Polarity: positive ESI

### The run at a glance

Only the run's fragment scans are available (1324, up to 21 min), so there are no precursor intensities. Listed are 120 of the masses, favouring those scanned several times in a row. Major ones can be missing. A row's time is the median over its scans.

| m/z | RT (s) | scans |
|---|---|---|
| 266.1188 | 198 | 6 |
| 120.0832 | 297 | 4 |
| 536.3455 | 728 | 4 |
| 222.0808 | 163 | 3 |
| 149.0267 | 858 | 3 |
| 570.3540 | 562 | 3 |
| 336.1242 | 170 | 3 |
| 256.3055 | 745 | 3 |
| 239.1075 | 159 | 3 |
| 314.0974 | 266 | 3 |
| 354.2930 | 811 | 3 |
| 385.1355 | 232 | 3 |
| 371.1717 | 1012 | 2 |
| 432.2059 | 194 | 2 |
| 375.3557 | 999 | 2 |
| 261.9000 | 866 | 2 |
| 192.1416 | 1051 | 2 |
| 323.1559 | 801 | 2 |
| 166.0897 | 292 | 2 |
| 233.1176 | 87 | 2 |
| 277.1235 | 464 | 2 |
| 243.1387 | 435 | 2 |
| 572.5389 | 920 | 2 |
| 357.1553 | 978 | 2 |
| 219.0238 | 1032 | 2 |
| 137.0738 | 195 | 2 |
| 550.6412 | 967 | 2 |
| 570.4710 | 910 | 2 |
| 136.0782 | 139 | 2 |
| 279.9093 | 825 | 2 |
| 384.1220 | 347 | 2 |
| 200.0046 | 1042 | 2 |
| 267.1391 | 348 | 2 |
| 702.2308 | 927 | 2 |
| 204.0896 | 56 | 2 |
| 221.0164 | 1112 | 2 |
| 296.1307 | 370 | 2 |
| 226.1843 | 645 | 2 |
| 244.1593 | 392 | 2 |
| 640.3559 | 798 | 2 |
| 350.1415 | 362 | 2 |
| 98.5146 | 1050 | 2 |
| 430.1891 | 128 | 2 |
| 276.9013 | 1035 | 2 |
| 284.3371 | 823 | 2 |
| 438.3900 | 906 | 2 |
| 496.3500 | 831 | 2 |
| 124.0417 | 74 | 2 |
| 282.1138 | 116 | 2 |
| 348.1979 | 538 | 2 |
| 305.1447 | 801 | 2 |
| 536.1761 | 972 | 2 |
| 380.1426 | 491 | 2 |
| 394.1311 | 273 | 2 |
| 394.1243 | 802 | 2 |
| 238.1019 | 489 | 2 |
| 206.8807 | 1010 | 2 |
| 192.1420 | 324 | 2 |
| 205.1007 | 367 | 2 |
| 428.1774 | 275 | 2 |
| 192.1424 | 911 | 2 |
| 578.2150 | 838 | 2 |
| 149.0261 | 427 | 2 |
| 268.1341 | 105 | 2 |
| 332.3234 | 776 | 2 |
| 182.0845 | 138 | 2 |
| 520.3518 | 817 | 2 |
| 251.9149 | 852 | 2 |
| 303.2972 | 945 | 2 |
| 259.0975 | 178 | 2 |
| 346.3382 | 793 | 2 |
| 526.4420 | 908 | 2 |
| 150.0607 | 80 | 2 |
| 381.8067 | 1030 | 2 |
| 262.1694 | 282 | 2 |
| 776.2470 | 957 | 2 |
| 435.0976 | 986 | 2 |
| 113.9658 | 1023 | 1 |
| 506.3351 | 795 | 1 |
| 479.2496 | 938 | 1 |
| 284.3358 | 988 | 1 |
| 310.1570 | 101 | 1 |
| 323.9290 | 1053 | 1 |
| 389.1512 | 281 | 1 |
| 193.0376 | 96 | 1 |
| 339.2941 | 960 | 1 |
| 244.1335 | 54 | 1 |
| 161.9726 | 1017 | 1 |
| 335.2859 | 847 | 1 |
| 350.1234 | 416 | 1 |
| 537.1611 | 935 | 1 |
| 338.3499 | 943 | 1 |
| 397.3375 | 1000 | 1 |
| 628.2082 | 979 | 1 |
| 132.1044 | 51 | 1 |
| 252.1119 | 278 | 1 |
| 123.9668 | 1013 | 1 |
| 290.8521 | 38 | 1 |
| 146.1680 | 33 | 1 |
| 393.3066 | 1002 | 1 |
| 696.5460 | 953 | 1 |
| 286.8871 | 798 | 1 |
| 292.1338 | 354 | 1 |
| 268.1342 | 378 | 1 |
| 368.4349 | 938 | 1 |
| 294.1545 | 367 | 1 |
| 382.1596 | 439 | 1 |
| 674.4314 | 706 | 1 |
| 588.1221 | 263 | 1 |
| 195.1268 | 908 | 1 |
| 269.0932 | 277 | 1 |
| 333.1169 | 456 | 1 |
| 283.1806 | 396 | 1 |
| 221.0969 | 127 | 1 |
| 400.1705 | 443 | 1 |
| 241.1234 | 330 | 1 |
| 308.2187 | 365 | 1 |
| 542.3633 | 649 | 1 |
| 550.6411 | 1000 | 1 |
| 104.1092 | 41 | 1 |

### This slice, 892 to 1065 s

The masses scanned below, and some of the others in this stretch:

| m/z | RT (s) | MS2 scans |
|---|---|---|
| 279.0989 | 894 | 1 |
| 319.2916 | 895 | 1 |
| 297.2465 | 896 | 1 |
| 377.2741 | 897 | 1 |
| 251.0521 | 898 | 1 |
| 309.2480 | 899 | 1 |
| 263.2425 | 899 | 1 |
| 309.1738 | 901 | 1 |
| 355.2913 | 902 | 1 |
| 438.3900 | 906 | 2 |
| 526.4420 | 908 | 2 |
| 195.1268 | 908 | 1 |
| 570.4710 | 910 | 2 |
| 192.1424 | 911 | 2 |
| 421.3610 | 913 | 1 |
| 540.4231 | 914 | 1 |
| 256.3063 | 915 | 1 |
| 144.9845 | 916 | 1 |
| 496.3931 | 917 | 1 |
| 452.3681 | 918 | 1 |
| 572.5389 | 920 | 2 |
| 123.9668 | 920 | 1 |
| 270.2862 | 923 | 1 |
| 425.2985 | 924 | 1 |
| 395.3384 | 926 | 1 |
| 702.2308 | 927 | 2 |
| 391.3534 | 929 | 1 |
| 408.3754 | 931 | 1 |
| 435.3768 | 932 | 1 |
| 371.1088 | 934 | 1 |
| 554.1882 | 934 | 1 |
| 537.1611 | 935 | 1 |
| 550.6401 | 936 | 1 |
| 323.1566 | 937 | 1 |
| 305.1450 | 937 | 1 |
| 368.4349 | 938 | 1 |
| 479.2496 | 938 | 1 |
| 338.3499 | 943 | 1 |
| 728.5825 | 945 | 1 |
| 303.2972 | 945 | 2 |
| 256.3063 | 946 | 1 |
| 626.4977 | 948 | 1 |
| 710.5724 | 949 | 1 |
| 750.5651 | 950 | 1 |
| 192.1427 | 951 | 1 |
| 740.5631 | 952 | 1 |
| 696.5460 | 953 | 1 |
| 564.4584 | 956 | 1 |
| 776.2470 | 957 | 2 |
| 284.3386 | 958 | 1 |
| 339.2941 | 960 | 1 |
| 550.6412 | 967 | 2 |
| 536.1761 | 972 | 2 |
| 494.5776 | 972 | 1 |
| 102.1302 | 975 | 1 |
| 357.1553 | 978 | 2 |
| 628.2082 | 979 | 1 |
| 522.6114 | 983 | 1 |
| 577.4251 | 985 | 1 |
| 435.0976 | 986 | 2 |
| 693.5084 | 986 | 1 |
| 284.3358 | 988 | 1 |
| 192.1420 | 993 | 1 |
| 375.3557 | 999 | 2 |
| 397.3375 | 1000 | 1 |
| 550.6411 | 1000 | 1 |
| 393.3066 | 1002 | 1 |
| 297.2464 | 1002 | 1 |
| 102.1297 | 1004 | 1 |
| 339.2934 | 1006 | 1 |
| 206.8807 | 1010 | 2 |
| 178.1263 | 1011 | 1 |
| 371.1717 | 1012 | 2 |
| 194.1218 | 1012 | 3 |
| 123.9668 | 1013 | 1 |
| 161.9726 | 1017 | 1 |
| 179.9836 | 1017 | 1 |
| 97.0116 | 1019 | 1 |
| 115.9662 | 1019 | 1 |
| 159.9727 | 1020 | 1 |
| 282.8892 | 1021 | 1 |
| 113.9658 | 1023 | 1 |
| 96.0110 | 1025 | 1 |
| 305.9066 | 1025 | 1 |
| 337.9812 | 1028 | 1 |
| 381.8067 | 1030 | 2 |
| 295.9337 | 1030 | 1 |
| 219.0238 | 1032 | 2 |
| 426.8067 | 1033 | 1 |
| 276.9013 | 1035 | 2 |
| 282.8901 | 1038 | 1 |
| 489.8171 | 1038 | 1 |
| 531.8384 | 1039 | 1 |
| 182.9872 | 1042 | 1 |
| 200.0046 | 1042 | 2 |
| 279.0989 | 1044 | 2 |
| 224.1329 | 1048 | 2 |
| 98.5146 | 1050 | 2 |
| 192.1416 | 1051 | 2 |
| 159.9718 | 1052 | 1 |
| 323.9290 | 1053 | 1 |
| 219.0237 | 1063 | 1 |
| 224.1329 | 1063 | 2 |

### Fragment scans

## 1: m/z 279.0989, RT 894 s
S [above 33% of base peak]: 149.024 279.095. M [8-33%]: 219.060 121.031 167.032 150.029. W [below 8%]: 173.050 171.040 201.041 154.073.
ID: Tentative composition C18H16OP+. A better scan would help confirm this. Much of the strong signal is not assigned to this ion.

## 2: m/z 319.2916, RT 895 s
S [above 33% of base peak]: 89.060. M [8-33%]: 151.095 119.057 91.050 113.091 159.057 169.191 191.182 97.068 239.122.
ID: Fragments with one fitting formula: 89.060 C4H9O2+. Commonly read as 89.060 (polyethylene glycol unit), though other structures fit.

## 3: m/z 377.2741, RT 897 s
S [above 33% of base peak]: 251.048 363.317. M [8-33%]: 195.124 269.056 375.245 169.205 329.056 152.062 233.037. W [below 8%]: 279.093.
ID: Tentative composition C23H37O4+. The call may need more than this one scan.

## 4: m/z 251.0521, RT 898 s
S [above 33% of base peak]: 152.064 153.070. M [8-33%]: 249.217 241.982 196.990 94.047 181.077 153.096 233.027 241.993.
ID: Not annotated.

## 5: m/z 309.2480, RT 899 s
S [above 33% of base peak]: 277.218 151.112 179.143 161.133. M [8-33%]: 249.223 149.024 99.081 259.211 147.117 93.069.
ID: Tentative composition C19H33O3+. Estimated probability 0.53.
Peak formulas, by exact mass:
- 93.069 = C7H9+
- 99.081 = C6H11O+
- 147.117 = C11H15+
- 151.112 = C10H15O+
- 161.133 = C12H17+
- 179.143 = C12H19O+
- 249.223 = C17H29O+ (loss of C2H4O2)
- 277.218 = C18H29O2+ (loss of CH4O)

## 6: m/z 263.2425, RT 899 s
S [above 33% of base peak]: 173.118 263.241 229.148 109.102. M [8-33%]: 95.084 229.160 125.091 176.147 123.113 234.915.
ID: No confident match or formula.

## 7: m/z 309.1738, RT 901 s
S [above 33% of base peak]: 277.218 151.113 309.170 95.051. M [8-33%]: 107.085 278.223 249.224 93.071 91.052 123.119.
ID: Fragments with one fitting formula: 95.051 C6H7O+, 93.071 C7H9+.

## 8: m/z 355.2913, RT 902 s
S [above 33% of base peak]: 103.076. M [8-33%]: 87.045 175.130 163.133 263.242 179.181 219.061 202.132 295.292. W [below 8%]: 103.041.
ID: Fragments with one fitting formula: 87.045 C4H7O2+. Formula candidates: C21H39O4+ 0.15.

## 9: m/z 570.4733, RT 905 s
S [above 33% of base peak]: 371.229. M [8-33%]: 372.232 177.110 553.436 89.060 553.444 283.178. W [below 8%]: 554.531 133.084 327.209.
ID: Mass differences fit NH3 to 553.444. Fragments with one fitting formula: 89.060 C4H9O2+. Commonly read as 89.060 (polyethylene glycol unit), though other structures fit. Formula candidates: C35H60N3O3+ 0.09.

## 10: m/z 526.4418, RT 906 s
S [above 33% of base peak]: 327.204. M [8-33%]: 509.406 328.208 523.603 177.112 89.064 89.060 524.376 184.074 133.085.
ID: Fragments with one fitting formula: 89.060 C4H9O2+. Formula candidates: C33H56N3O2+ 0.08.

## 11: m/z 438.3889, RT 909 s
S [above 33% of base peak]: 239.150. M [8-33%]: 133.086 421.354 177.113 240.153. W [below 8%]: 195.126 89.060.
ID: C23H52NO6+; most likely C23H48O6 as [M+NH4]+. No structure assigned. Estimated probability 0.92.
Peak formulas, by exact mass:
- 239.150 = C10H23O6+
- 421.354 = C23H49O6+ (loss of NH3)
Ranked candidates for C23H48O6 [M+NH4]+:
- 2-[2-[2-[2-(2-tridecoxyethoxy)ethoxy]ethoxy]ethoxy]ethanol, CCCCCCCCCCCCCOCCOCCOCCOCCOCCO, p=16%
- CCCCCCCCCCCC(C)OCCOCCOCCOCCOCCO (in silico), p=12%
- none of these, p=72%

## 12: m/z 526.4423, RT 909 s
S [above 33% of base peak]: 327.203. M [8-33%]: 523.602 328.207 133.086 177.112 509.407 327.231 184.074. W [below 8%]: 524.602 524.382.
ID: Mass differences fit NH3 to 509.407.

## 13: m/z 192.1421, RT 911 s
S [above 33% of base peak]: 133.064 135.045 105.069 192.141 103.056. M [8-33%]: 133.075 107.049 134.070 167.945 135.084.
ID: Tentative composition C12H18NO+. A better scan would help confirm this. Estimated probability 0.85.
Peak formulas, by exact mass:
- 103.056 = C8H7+ (loss of C4H11NO)
- 105.069 = C8H9+ (loss of C4H9NO)
- 107.049 = C7H7O+ (loss of C5H11N)
- 133.064 = C9H9O+ (loss of C3H9N)

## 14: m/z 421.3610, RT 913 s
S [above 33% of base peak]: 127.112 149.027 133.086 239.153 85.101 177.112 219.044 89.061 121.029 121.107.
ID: Fragments with one fitting formula: 89.061 C4H9O2+, 85.101 C6H13+. Commonly read as 89.061 (polyethylene glycol unit), though other structures fit.

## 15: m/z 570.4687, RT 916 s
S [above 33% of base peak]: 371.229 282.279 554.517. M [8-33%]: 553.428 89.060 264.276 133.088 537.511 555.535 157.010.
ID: Fragments with one fitting formula: 89.060 C4H9O2+. Commonly read as 89.060 (polyethylene glycol unit), though other structures fit.

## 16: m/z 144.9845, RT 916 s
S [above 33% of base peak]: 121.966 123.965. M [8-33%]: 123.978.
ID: Likely inorganic or metal-containing ion. Estimated probability 0.80.

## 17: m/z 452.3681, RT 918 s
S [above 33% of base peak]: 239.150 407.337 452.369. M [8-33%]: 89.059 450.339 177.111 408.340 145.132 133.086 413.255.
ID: Fragments with one fitting formula: 89.059 C4H9O2+. Commonly read as 89.059 (polyethylene glycol unit), though other structures fit.

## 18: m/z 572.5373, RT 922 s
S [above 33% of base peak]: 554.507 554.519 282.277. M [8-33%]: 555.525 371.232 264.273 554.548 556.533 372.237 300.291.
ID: Mass differences fit H2O to 554.519.

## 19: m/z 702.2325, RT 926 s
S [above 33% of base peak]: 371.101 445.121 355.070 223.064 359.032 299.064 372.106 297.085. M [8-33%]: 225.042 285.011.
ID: Likely siloxane background ion. Estimated probability 0.95.

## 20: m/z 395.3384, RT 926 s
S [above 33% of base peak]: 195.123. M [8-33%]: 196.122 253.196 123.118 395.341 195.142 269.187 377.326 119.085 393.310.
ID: Mass differences fit H2O to 377.326. Fragments with one fitting formula: 123.118 C9H15+.

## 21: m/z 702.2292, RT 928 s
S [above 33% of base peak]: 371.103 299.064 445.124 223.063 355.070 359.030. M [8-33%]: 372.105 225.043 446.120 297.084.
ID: Likely siloxane background ion. Estimated probability 0.95.

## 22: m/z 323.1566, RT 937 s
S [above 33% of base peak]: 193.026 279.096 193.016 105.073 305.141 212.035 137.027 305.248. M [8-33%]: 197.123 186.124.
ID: Mass differences fit H2O to 305.141.

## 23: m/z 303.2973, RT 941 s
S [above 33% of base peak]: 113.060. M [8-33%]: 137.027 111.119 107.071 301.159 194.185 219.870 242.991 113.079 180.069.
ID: Unassigned.

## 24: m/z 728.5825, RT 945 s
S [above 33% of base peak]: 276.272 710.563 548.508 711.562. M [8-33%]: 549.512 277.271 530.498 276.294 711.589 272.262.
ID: Likely the lipid HexCer 35:2;O3 (C41H77NO9, [M+H]+). A better scan would help confirm this. Estimated probability 0.70.
Peak formulas, by exact mass:
- 276.272 = C19H34N+
- 530.498 = C35H64NO2+
- 548.508 = C35H66NO3+
- 710.563 = C41H76NO8+ (loss of H2O)

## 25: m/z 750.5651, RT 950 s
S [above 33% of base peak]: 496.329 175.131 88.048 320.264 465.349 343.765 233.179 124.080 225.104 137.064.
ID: Comes out with scan 24, and together they fit one molecule, C41H77NO9, as [M+H]+ there and [M+Na]+ here. So this ion is probably C41H77NNaO9+.

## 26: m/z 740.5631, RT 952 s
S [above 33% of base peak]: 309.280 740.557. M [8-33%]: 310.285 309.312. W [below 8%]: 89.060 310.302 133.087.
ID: Tentative composition C38H78NO12+. A better scan would help confirm this. Estimated probability 0.72.
Peak formulas, by exact mass:
- 89.060 = C4H9O2+
- 133.087 = C6H13O3+
- 309.280 = C20H37O2+
- 740.557 = precursor
Ranked candidates for C38H74O12 [M+NH4]+:
- CCCCCCCCC=CCCCCCCCC(=O)OCCOCCOCCOCCOCCOCCOCCOCCOCCOCCO (in silico), p=14%
- none of these, p=86%

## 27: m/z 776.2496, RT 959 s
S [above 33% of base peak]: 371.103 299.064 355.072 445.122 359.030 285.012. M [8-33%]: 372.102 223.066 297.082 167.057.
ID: Likely siloxane background ion. Estimated probability 0.95.

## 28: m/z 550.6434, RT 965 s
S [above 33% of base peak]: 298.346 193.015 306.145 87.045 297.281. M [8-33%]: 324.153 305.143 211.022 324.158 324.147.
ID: Fragments with one fitting formula: 87.045 C4H7O2+.

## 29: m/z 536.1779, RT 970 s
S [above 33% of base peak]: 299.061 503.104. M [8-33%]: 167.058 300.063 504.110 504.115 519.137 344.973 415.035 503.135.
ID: Likely siloxane background ion. Estimated probability 0.95.

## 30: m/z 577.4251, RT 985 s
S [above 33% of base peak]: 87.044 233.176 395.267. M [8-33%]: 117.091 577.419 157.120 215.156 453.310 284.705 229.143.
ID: Fragments with one fitting formula: 87.044 C4H7O2+.

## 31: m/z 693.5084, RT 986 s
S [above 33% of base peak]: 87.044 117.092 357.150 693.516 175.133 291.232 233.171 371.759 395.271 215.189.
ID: Fragments with one fitting formula: 87.044 C4H7O2+.

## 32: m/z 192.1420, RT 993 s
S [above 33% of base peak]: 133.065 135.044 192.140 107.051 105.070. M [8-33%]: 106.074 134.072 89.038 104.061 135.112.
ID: Tentative composition C12H18NO+. A better scan would help confirm this. Estimated probability 0.69.
Peak formulas, by exact mass:
- 89.038 = C7H5+
- 105.070 = C8H9+ (loss of C4H9NO)
- 107.051 = C7H7O+ (loss of C5H11N)
- 133.065 = C9H9O+ (loss of C3H9N)
- 192.140 = precursor

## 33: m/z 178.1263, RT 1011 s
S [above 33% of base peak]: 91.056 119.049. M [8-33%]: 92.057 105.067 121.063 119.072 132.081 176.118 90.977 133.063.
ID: Ion formula C11H16NO+; adduct and structure open. A better scan would help confirm this. Estimated probability 0.91.
Peak formulas, by exact mass:
- 91.056 = C7H7+ (loss of C4H9NO)
- 119.049 = C8H7O+ (loss of C3H9N)
- 132.081 = C9H10N+ (loss of C2H6O)
- 133.063 = C9H9O+ (loss of C2H7N)
Ranked candidates for C11H16NO [M]+:
- [(E)-2-(4-hydroxyphenyl)ethenyl]-trimethylazanium, C[N+](C)(C)C=Cc1ccc(O)cc1, p=10%
- trimethyl(phenacyl)azanium, C[N+](C)(C)CC(=O)c1ccccc1, p=8%
- trimethyl-(4-methylbenzoyl)azanium, Cc1ccc(C(=O)[N+](C)(C)C)cc1, p=5%
- (2-formylphenyl)methyl-trimethylazanium, C[N+](C)(C)Cc1ccccc1C=O, p=4%
- none of these, p=73%

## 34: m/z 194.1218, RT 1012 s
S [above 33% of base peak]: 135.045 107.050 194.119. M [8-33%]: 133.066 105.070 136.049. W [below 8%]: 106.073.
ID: Tentative composition C11H16NO2+. Estimated probability 0.79.
Peak formulas, by exact mass:
- 105.070 = C8H9+ (loss of C3H7NO2)
- 107.050 = C7H7O+ (loss of C4H9NO)
- 133.066 = C9H9O+ (loss of C2H7NO)
- 135.045 = C8H7O2+ (loss of C3H9N)
- 194.119 = precursor

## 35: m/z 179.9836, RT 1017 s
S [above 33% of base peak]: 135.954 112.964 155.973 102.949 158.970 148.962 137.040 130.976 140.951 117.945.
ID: Unknown.

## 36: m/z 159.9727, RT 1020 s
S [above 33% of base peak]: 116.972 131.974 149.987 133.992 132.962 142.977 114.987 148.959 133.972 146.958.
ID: Unassigned.

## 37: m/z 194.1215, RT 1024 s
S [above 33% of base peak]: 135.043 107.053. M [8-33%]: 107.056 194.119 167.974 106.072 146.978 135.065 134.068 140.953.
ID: Ion formula C11H16NO2+; adduct and structure open. A better scan would help confirm this. Much of the strong signal is not assigned to this ion.

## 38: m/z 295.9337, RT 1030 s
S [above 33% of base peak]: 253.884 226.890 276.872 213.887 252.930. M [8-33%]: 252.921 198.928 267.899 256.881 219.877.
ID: Mass differences fit C2H4 to 267.899, C3H6 to 253.884.

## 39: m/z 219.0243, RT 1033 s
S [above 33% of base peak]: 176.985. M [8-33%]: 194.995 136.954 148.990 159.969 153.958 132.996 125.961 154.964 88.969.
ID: Likely inorganic or metal-containing ion. Estimated probability 0.80.

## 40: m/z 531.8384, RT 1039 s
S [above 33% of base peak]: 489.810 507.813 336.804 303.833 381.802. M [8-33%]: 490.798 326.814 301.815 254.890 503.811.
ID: No annotation.

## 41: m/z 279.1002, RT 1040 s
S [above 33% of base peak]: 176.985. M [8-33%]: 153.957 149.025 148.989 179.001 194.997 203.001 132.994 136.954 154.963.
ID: Likely metal adduct ion. Estimated probability 0.58.

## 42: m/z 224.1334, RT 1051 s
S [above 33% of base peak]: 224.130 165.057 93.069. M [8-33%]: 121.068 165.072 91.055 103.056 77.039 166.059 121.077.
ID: Mass differences fit C3H9N to 165.057. Formula candidates: C9H22NO3S+ 0.17.

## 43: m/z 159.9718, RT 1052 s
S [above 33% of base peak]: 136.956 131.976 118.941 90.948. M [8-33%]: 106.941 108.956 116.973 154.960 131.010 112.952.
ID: Mass differences fit CO to 131.976.

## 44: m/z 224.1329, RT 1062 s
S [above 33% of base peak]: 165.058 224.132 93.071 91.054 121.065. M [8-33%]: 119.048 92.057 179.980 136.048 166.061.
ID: Mass differences fit C3H9N to 165.058. Formula candidates: C9H22NO3S+ 0.61. If right, neutral C9H21NO3S, [M+H]+. Under C9H22NO3S+: fragments: 165.058 C6H13O3S+, 121.065 C8H9O+, 93.071 C7H9+, 91.054 C7H7+.

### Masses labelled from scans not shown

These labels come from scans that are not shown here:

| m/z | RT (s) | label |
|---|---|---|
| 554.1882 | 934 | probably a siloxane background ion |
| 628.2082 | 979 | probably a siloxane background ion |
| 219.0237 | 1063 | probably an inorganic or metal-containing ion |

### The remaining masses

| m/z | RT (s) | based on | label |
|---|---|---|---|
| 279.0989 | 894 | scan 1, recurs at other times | tentatively C18H16OP+ (the spectrum may be mixed) (perhaps background, or a peak's tail) |
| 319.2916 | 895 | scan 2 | unknown |
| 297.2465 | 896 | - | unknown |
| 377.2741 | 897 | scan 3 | tentatively C23H37O4+ |
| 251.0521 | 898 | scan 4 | unknown |
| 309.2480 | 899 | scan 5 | tentatively C19H33O3+ |
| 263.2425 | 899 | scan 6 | unknown |
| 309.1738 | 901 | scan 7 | unknown |
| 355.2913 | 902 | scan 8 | unknown |
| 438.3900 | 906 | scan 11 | probably C23H48O6 [M+NH4]+, in a PEG-type series, so probably a contaminant |
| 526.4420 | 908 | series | probably an ethoxylated polymer, one of a series with steps of C2H4O |
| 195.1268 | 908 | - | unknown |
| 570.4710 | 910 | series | probably an ethoxylated polymer, one of a series with steps of C2H4O |
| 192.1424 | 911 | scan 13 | tentatively C12H18NO+ |
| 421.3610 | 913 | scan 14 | unknown |
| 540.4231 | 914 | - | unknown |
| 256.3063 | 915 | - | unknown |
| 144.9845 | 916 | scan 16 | probably an inorganic or metal-containing ion |
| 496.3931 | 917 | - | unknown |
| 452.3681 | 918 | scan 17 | unknown |
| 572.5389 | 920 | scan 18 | unknown |
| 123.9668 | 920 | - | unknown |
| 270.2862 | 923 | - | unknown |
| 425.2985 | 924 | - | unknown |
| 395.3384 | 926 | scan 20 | unknown |
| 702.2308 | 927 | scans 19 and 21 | probably a siloxane background ion |
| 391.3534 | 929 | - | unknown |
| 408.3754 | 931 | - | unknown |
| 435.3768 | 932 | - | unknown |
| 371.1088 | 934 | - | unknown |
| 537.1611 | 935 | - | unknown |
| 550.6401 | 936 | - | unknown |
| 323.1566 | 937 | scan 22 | unknown |
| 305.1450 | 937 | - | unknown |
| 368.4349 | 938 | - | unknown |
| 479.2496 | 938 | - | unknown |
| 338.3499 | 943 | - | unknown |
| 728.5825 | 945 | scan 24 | likely HexCer 35:2;O3, C41H77NO9 [M+H]+ |
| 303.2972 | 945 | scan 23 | unknown |
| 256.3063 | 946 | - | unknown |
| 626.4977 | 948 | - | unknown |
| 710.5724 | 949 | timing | probably [M+H-H2O]+ of the molecule that gives 728.5825 (likely HexCer 35:2;O3) |
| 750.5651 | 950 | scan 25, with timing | probably [M+Na]+ of the molecule that gives 728.5825 (likely HexCer 35:2;O3) |
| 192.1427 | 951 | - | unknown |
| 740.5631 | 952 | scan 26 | tentatively C38H78NO12+ |
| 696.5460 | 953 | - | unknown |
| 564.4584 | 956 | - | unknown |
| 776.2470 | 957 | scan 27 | probably a siloxane background ion |
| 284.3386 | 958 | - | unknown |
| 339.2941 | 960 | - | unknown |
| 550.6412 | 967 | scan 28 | unknown |
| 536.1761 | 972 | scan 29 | probably a siloxane background ion |
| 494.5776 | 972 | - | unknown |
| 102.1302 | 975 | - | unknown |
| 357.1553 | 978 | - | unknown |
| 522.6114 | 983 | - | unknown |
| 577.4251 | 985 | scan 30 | unknown |
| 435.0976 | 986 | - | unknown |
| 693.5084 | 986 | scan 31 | unknown |
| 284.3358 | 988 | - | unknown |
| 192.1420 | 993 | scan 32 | tentatively C12H18NO+ |
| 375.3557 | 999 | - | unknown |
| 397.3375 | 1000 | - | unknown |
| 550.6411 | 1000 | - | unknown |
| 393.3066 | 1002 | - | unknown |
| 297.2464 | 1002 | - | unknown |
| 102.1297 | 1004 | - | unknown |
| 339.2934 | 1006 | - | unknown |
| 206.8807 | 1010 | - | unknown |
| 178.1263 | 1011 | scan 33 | probably C11H16NO+ |
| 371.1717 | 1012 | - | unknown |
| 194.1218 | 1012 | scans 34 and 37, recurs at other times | tentatively C11H16NO2+ (perhaps background, or a peak's tail) |
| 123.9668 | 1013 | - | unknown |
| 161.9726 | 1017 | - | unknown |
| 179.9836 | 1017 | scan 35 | unknown |
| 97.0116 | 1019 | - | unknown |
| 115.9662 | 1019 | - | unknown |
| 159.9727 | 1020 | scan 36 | unknown |
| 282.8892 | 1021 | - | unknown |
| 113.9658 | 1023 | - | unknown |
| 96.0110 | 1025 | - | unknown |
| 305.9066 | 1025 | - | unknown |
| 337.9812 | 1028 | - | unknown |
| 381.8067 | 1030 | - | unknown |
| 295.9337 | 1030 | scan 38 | unknown |
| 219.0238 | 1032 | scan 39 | probably an inorganic or metal-containing ion |
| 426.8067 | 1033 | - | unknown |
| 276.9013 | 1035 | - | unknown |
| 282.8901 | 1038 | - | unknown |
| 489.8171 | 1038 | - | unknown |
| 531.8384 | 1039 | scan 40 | unknown |
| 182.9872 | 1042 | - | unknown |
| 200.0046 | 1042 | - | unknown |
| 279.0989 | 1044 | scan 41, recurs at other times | probably a metal adduct ion (perhaps background, or a peak's tail) |
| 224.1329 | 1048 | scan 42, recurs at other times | unknown (perhaps background, or a peak's tail) |
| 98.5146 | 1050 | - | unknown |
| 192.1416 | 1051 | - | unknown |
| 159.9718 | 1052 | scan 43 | unknown |
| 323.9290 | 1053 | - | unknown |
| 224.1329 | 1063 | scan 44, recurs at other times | unknown (perhaps background, or a peak's tail) |

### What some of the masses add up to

- At 945 s, 3 masses probably come from one molecule, likely HexCer 35:2;O3 (C41H77NO9): 728.5825 [M+H]+, 750.5651 [M+Na]+ and 710.5724 [M+H-H2O]+.